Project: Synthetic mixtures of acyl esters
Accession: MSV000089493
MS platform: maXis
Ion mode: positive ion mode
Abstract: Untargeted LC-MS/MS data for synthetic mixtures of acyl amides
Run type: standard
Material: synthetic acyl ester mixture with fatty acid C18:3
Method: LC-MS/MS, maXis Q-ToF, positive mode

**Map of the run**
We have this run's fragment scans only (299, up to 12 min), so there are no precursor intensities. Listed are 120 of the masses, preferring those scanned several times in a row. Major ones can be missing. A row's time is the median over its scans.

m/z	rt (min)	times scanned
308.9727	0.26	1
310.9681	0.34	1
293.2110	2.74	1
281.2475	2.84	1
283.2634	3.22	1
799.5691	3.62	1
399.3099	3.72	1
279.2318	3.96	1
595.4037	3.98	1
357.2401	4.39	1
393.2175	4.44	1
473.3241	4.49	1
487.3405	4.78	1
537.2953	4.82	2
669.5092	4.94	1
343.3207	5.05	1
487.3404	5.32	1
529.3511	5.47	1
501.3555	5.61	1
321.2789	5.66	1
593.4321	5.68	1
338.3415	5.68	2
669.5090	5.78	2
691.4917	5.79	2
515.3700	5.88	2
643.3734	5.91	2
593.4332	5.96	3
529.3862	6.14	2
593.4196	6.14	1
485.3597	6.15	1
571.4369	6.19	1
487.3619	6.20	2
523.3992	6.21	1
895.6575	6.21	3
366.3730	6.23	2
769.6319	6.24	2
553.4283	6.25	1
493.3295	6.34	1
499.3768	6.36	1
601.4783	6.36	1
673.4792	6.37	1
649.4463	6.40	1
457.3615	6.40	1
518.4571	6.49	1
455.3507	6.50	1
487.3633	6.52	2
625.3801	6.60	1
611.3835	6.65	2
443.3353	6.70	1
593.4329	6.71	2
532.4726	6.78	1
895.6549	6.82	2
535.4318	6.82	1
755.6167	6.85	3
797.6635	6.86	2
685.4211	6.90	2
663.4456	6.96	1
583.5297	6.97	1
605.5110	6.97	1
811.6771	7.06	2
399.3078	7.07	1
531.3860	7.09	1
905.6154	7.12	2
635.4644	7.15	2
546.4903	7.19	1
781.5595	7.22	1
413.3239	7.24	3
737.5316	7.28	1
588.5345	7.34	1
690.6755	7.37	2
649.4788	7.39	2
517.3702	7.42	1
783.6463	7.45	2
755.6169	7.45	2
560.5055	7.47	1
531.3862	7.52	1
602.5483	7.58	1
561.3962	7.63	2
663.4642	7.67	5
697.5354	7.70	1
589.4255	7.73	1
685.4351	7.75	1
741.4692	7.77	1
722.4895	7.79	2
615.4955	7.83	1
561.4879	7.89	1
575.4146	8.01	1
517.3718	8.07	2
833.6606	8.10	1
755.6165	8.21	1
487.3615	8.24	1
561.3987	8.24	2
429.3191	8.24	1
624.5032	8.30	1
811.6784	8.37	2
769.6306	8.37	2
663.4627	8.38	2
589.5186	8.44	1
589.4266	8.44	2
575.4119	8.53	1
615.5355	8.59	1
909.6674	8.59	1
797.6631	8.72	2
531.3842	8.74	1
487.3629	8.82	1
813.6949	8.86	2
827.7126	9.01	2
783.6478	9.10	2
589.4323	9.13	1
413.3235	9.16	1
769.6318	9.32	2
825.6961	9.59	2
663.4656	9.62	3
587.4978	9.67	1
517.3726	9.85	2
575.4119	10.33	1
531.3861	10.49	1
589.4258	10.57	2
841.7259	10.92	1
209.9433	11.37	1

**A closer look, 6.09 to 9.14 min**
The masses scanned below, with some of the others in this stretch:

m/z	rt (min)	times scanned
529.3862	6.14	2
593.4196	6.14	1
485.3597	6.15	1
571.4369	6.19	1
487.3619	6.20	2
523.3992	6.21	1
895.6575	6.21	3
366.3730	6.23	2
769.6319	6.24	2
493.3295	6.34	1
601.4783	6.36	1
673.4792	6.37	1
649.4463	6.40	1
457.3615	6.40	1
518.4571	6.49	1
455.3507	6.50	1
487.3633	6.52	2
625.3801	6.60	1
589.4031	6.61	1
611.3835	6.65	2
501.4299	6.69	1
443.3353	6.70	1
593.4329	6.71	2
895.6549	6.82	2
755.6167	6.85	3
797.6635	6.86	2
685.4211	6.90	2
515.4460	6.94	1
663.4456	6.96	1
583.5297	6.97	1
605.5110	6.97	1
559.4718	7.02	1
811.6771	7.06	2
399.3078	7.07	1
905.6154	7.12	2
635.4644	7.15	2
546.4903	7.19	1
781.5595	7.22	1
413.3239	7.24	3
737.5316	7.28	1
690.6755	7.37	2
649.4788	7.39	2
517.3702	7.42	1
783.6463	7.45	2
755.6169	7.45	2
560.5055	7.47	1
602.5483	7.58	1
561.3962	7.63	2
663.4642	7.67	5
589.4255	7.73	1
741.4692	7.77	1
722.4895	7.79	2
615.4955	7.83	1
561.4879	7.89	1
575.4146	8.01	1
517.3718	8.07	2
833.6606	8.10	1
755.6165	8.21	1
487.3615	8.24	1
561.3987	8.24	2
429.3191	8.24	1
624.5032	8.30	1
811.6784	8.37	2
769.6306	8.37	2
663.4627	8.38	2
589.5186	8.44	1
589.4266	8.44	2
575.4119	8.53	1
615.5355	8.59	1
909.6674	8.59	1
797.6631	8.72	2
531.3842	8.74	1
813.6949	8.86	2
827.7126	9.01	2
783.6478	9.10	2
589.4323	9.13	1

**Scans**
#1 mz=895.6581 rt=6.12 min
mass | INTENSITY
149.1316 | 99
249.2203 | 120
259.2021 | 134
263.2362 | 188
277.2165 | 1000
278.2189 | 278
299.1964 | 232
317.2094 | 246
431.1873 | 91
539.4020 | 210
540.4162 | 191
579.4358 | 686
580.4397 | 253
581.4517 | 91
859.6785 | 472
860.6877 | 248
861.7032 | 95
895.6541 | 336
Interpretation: Precursor loses HCl to 859.6785. By mass alone: 149.1316 C11H17+.

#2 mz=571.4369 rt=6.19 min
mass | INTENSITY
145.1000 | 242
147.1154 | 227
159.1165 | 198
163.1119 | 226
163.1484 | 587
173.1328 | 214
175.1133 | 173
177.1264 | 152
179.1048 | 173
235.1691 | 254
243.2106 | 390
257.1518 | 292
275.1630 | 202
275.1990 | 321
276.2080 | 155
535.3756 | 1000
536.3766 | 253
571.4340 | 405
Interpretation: Ion formula probably C36H59O5+. (p = 0.54).
Annotated peaks:
145.1000 C11H13+
159.1165 C12H15+
163.1119 C11H15O+
163.1484 C12H19+
173.1328 C13H17+
177.1264 C12H17O+
235.1691 C15H23O2+
243.2106 C18H27+
275.1630 C17H23O3+
275.1990 C18H27O2+
276.2080 C18H28O2+•
571.4340 C36H59O5+ precursor

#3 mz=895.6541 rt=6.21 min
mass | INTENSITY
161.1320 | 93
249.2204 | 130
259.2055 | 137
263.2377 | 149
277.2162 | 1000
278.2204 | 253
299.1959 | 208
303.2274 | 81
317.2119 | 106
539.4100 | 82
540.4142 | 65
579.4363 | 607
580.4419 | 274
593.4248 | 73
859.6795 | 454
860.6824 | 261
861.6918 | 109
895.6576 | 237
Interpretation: By mass alone: 161.1320 C12H17+.

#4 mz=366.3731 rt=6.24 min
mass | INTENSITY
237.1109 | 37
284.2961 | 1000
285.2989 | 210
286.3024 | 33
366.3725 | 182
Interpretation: The ion is C24H48NO+. A better scan would help confirm this.

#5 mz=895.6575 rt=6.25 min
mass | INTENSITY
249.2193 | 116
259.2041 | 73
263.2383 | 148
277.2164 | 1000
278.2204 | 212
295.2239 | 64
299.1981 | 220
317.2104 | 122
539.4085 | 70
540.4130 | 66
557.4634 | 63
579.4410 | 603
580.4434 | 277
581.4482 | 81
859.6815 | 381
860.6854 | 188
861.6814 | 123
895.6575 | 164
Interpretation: Precursor loses HCl to 859.6815.

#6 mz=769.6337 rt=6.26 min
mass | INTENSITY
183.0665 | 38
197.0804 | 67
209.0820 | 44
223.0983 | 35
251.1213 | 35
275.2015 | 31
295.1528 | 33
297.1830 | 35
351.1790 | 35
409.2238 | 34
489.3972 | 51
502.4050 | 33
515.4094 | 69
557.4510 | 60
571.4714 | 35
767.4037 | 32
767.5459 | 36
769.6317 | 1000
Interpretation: Ion formula probably C49H85O6+.

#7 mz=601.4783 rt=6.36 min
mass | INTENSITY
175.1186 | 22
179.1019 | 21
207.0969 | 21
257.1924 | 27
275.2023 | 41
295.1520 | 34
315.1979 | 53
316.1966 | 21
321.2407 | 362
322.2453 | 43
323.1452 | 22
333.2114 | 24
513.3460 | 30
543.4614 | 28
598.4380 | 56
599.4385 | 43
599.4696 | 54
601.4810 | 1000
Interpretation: Ion C36H66NaO5+, likely [M+Na]+ of C36H66O5; structure open. This ion alone may not settle the call. (p = 0.75).
Annotated peaks:
295.1520 C14H24NaO5+
601.4810 C36H66NaO5+ precursor

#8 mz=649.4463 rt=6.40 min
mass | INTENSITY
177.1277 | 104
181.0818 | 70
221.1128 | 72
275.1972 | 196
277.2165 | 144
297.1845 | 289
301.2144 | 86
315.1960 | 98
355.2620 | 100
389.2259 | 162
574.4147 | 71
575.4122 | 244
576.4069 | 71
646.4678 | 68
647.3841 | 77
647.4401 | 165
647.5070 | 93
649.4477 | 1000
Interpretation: Precursor loses C2H5NO2 to 574.4147.

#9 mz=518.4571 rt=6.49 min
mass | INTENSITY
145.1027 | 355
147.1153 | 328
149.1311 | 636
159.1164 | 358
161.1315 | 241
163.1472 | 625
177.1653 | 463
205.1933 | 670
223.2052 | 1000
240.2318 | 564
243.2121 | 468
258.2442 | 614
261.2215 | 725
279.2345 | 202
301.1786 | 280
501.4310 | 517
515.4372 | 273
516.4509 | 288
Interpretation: Ion formula probably C33H60NO3+.

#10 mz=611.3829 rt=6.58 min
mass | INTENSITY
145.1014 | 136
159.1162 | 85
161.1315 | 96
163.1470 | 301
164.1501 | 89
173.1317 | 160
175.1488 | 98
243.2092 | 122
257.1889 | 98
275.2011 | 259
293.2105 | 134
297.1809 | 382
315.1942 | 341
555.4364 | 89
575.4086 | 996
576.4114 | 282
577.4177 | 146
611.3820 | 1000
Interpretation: By mass alone: 173.1317 C13H17+, 161.1315 C12H17+, 159.1162 C12H15+, 145.1014 C11H13+.

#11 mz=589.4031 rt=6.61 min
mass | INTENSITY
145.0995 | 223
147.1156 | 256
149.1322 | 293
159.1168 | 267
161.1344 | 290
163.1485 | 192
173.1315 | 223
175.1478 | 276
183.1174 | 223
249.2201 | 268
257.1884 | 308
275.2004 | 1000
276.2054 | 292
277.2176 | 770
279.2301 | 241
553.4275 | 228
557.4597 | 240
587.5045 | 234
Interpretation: By mass alone: 173.1315 C13H17+, 163.1485 C12H19+, 159.1168 C12H15+, 149.1322 C11H17+.

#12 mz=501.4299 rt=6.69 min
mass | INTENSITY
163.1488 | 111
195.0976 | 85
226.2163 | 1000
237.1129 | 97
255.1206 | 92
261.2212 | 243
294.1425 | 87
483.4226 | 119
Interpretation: The ion is C33H57O3+. This ion alone may not settle the call.

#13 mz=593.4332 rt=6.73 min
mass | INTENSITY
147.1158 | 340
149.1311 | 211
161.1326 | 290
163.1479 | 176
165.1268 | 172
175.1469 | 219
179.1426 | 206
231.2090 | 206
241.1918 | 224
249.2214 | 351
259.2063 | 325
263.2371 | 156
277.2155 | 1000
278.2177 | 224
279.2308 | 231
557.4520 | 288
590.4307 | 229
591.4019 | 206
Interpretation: By mass alone: 163.1479 C12H19+, 161.1326 C12H17+, 147.1158 C11H15+.

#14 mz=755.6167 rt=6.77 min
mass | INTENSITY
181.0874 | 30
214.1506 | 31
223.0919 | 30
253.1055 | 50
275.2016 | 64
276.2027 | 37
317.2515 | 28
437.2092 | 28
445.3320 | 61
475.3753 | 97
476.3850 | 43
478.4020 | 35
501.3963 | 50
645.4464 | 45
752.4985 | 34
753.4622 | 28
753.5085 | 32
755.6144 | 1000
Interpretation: Ion formula probably C46H84NaO6+. A better scan would help confirm this.

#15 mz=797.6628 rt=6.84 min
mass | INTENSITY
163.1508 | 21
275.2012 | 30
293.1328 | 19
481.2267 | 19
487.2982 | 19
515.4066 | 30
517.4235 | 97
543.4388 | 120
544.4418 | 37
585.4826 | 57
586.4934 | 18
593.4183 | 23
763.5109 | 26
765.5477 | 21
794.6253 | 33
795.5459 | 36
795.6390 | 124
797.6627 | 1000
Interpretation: Ion formula probably C49H90NaO6+.

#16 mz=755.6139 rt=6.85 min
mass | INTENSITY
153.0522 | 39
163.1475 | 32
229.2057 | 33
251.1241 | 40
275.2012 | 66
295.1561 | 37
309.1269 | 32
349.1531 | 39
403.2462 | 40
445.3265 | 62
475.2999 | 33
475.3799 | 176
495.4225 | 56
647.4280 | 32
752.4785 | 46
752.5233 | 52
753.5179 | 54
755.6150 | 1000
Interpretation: Ion formula probably C46H84NaO6+. A better scan would help confirm this.

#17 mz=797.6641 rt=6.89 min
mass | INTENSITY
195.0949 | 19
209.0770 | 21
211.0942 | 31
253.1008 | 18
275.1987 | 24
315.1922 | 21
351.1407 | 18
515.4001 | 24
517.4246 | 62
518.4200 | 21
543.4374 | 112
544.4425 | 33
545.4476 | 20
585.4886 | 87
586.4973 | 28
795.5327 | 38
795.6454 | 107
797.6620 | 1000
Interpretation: Ion formula probably C49H90NaO6+.
Annotated peaks:
211.0942 C9H16NaO4+
275.1987 C16H28NaO2+
315.1922 C18H28NaO3+
517.4246 C33H57O4+
585.4886 C38H65O4+
586.4973 C38H66O4+•
797.6620 C49H90NaO6+ precursor

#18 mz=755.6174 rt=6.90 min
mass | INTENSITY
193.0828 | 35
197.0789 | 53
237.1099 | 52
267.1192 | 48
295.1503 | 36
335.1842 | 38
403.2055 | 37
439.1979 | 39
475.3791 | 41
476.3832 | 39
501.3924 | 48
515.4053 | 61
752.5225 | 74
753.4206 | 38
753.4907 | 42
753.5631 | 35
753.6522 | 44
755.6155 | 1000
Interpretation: Ion formula probably C46H84NaO6+. (p = 0.73).
Annotated peaks:
193.0828 C9H14NaO3+
197.0789 C8H14NaO4+
237.1099 C11H18NaO4+
267.1192 C12H20NaO5+
295.1503 C14H24NaO5+
335.1842 C19H27O5+
475.3791 C30H51O4+
515.4053 C31H56NaO4+
755.6155 C46H84NaO6+ precursor

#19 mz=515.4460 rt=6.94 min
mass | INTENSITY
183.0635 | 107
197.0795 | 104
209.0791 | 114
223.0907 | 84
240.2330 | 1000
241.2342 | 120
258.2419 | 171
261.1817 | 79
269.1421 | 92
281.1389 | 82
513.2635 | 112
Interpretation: The ion is C34H59O3+. This ion alone may not settle the call. Some main peaks are unassigned, so the spectrum may be mixed.

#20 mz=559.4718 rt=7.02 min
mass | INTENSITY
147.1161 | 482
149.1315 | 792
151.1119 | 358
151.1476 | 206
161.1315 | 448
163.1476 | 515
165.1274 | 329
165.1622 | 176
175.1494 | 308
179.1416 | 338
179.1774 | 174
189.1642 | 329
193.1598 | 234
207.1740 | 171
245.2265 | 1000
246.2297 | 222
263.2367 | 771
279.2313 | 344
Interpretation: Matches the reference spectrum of *OC(CC=CCCCCCCCC(=O)O)CCCCCC with * = one 18:3 acyl chain: C36H62O4, ion [M+H]+. The chain is known only by its carbons and double bonds.
Annotated peaks:
147.1161 C11H15+
149.1315 C11H17+
151.1119 C10H15O+
151.1476 C11H19+
161.1315 C12H17+
163.1476 C12H19+
165.1274 C11H17O+
189.1642 C14H21+
207.1740 C14H23O+
245.2265 C18H29+
263.2367 C18H31O+
279.2313 C18H31O2+

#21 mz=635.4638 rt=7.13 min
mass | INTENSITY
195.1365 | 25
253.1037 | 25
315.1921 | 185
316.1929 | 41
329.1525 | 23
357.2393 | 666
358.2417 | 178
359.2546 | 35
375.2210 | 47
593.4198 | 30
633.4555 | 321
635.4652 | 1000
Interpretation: Ion C39H64NaO5+, likely [M+Na]+ of C39H64O5; structure open. (p = 0.84).
Annotated peaks:
315.1921 C18H28NaO3+
357.2393 C21H34NaO3+
359.2546 C21H36NaO3+
635.4652 C39H64NaO5+ precursor

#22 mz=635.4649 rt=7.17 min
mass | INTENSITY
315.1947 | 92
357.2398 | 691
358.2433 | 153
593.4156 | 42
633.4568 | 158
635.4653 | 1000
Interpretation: Ion C39H64NaO5+, likely [M+Na]+ of C39H64O5; structure open. (p = 0.84).
Annotated peaks:
315.1947 C20H27O3+
357.2398 C21H34NaO3+
593.4156 C36H58NaO5+ (loss of C3H6)
635.4653 C39H64NaO5+ precursor

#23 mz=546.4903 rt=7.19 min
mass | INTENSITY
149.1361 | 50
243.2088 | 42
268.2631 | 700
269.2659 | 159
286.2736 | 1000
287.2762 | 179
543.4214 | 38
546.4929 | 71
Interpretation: Ranked ion formulas (unconfirmed): C32H68NO3S+ 0.10.

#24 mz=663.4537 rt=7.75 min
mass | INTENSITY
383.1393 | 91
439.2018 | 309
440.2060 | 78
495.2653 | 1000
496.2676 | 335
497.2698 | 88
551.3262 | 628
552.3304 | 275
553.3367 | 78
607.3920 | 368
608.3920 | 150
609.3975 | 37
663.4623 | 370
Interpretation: Tris(2,4-di-tert-butylphenyl)phosphate, C42H63O4P, [M+H]+, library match (level 2). SMILES CC(C)(C)c1ccc(OP(=O)(Oc2ccc(C(C)(C)C)cc2C(C)(C)C)Oc2ccc(C(C)(C)C)cc2C(C)(C)C)c(C(C)(C)C)c1. Belongs to Organic phosphoric acids and derivatives.
Annotated peaks:
383.1393 C22H24O4P+
439.2018 C26H32O4P+
495.2653 C30H40O4P+ (loss of C12H24)
551.3262 C34H48O4P+ (loss of C8H16)
607.3920 C38H56O4P+ (loss of C4H8)

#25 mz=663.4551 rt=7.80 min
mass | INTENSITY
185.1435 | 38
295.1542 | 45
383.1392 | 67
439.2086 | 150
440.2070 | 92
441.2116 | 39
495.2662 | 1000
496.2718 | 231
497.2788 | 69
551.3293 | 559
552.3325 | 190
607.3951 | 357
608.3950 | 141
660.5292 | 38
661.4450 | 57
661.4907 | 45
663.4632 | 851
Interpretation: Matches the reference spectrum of Tris(2,4-di-tert-butylphenyl)phosphate. Formula C42H63O4P, ion [M+H]+, structure c1(C(C)(C)C)ccc(OP(=O)(Oc2ccc(C(C)(C)C)cc2C(C)(C)C)Oc2ccc(C(C)(C)C)cc2C(C)(C)C)c(C(C)(C)C)c1. (Organic phosphoric acids and derivatives).
Annotated peaks:
383.1392 C22H24O4P+
495.2662 C30H40O4P+ (loss of C12H24)
497.2788 C30H42O4P+ (loss of C12H22)
551.3293 C34H48O4P+ (loss of C8H16)
608.3950 C38H57O4P+•

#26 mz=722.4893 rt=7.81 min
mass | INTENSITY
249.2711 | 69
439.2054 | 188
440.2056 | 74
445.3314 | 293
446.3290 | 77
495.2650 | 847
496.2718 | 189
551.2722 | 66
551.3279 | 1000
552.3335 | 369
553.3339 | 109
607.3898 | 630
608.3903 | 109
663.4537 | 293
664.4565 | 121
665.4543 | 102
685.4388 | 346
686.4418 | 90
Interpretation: Ranked ion formulas (unconfirmed): C46H64N3O4+ 0.09.

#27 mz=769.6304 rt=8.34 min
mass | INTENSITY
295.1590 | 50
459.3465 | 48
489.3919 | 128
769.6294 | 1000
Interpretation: Ion formula probably C47H86NaO6+. (p = 0.53).
Annotated peaks:
459.3465 C29H47O4+
769.6294 C47H86NaO6+ precursor

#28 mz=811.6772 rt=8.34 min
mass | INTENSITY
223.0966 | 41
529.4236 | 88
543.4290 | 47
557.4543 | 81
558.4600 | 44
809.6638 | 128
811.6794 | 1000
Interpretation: Ion formula probably C50H92NaO6+. (p = 0.70).
Annotated peaks:
223.0966 C12H15O4+
811.6794 C50H92NaO6+ precursor

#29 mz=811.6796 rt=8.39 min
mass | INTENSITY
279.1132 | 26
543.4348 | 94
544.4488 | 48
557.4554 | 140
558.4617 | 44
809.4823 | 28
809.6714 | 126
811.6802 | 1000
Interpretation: Ion formula probably C50H92NaO6+.
Annotated peaks:
543.4348 C33H60NaO4+
544.4488 C35H60O4+•
811.6802 C50H92NaO6+ precursor

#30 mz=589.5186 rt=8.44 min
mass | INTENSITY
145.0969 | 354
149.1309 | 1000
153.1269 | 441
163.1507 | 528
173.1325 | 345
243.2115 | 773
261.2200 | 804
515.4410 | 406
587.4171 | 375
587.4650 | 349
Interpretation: The ion is C38H69O4+.

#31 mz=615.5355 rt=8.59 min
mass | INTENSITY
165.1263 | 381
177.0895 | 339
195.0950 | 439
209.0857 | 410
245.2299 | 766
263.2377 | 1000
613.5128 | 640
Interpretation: Ion formula probably C40H71O4+. Some main peaks are unassigned, so the spectrum may be mixed.

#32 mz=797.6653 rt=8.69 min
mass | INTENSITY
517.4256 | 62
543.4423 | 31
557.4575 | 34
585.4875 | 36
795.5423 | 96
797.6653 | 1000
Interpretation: Ion formula probably C51H89O6+. (p = 0.78). Likely class: Glycerolipids.
Annotated peaks:
517.4256 C33H57O4+
543.4423 C35H59O4+
557.4575 C36H61O4+
585.4875 C38H65O4+
797.6653 C51H89O6+ precursor

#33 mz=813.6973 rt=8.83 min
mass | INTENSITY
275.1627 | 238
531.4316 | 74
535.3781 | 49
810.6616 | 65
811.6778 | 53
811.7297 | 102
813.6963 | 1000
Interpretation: Ion formula probably C52H93O6+.

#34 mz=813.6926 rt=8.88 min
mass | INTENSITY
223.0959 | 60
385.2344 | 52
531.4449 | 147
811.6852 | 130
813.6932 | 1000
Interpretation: Ion formula probably C52H93O6+. A better scan would help confirm this.

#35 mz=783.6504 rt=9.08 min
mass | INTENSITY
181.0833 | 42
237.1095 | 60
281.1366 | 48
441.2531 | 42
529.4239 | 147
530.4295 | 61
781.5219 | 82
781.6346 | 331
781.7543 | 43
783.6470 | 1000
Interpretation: Ion formula probably C50H87O6+.

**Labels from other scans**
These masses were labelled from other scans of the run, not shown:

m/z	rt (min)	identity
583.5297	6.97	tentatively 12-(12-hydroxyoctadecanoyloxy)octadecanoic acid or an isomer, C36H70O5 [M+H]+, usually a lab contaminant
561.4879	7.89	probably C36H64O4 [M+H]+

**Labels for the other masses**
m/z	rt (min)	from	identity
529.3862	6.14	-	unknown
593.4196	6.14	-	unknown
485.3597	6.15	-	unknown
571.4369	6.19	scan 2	tentatively C36H59O5+
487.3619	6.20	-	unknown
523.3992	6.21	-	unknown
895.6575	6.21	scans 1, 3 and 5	unknown
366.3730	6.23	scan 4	probably C24H48NO+
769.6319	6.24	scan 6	tentatively C49H85O6+
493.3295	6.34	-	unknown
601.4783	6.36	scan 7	probably C36H66O5 [M+Na]+
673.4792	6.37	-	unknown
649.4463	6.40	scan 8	unknown
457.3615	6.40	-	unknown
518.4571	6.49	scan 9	tentatively C33H60NO3+
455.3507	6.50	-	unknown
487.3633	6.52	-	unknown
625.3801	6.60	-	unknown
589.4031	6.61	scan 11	unknown
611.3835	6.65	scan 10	unknown
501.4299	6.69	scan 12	probably C33H57O3+
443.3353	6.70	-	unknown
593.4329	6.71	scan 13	unknown
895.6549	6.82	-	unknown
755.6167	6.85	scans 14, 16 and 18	tentatively C46H84NaO6+
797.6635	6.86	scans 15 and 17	tentatively C49H90NaO6+
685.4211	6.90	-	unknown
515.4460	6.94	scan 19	probably C34H59O3+ (the spectrum may be mixed)
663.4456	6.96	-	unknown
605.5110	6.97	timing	probably [M+Na]+ of the molecule that gives 583.5297 (C36H70O5), usually a lab contaminant
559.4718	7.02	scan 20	probably C36H62O4 [M+H]+
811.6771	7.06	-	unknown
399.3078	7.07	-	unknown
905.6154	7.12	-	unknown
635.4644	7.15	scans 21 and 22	probably C39H64O5 [M+Na]+
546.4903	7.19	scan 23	unknown
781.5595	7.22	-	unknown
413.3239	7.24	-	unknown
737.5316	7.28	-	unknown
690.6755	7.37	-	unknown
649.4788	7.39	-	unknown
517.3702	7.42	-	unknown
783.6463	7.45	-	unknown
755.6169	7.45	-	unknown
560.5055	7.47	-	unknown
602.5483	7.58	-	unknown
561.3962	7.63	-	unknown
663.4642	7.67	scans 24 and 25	putatively Tris(2,4-di-tert-butylphenyl)phosphate, C42H63O4P [M+H]+, usually a lab contaminant
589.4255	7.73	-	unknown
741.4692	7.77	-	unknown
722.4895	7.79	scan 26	unknown
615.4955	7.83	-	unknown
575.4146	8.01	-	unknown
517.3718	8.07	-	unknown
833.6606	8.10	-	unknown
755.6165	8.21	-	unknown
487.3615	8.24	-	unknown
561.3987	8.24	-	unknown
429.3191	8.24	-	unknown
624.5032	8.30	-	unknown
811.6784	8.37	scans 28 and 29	tentatively C50H92NaO6+
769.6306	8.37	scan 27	tentatively C47H86NaO6+
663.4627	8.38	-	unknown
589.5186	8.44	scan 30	probably C38H69O4+
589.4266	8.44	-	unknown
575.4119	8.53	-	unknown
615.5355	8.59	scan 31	tentatively C40H71O4+ (the spectrum may be mixed)
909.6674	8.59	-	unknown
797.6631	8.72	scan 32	tentatively C51H89O6+
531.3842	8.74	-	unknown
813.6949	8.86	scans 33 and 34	tentatively C52H93O6+
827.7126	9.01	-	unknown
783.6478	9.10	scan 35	tentatively C50H87O6+
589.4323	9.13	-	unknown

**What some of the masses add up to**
- At 6.97 min, 2 masses probably come from one molecule, tentatively 12-(12-hydroxyoctadecanoyloxy)octadecanoic acid or an isomer (C36H70O5), usually a lab contaminant: 583.5297 [M+H]+ and 605.5110 [M+Na]+.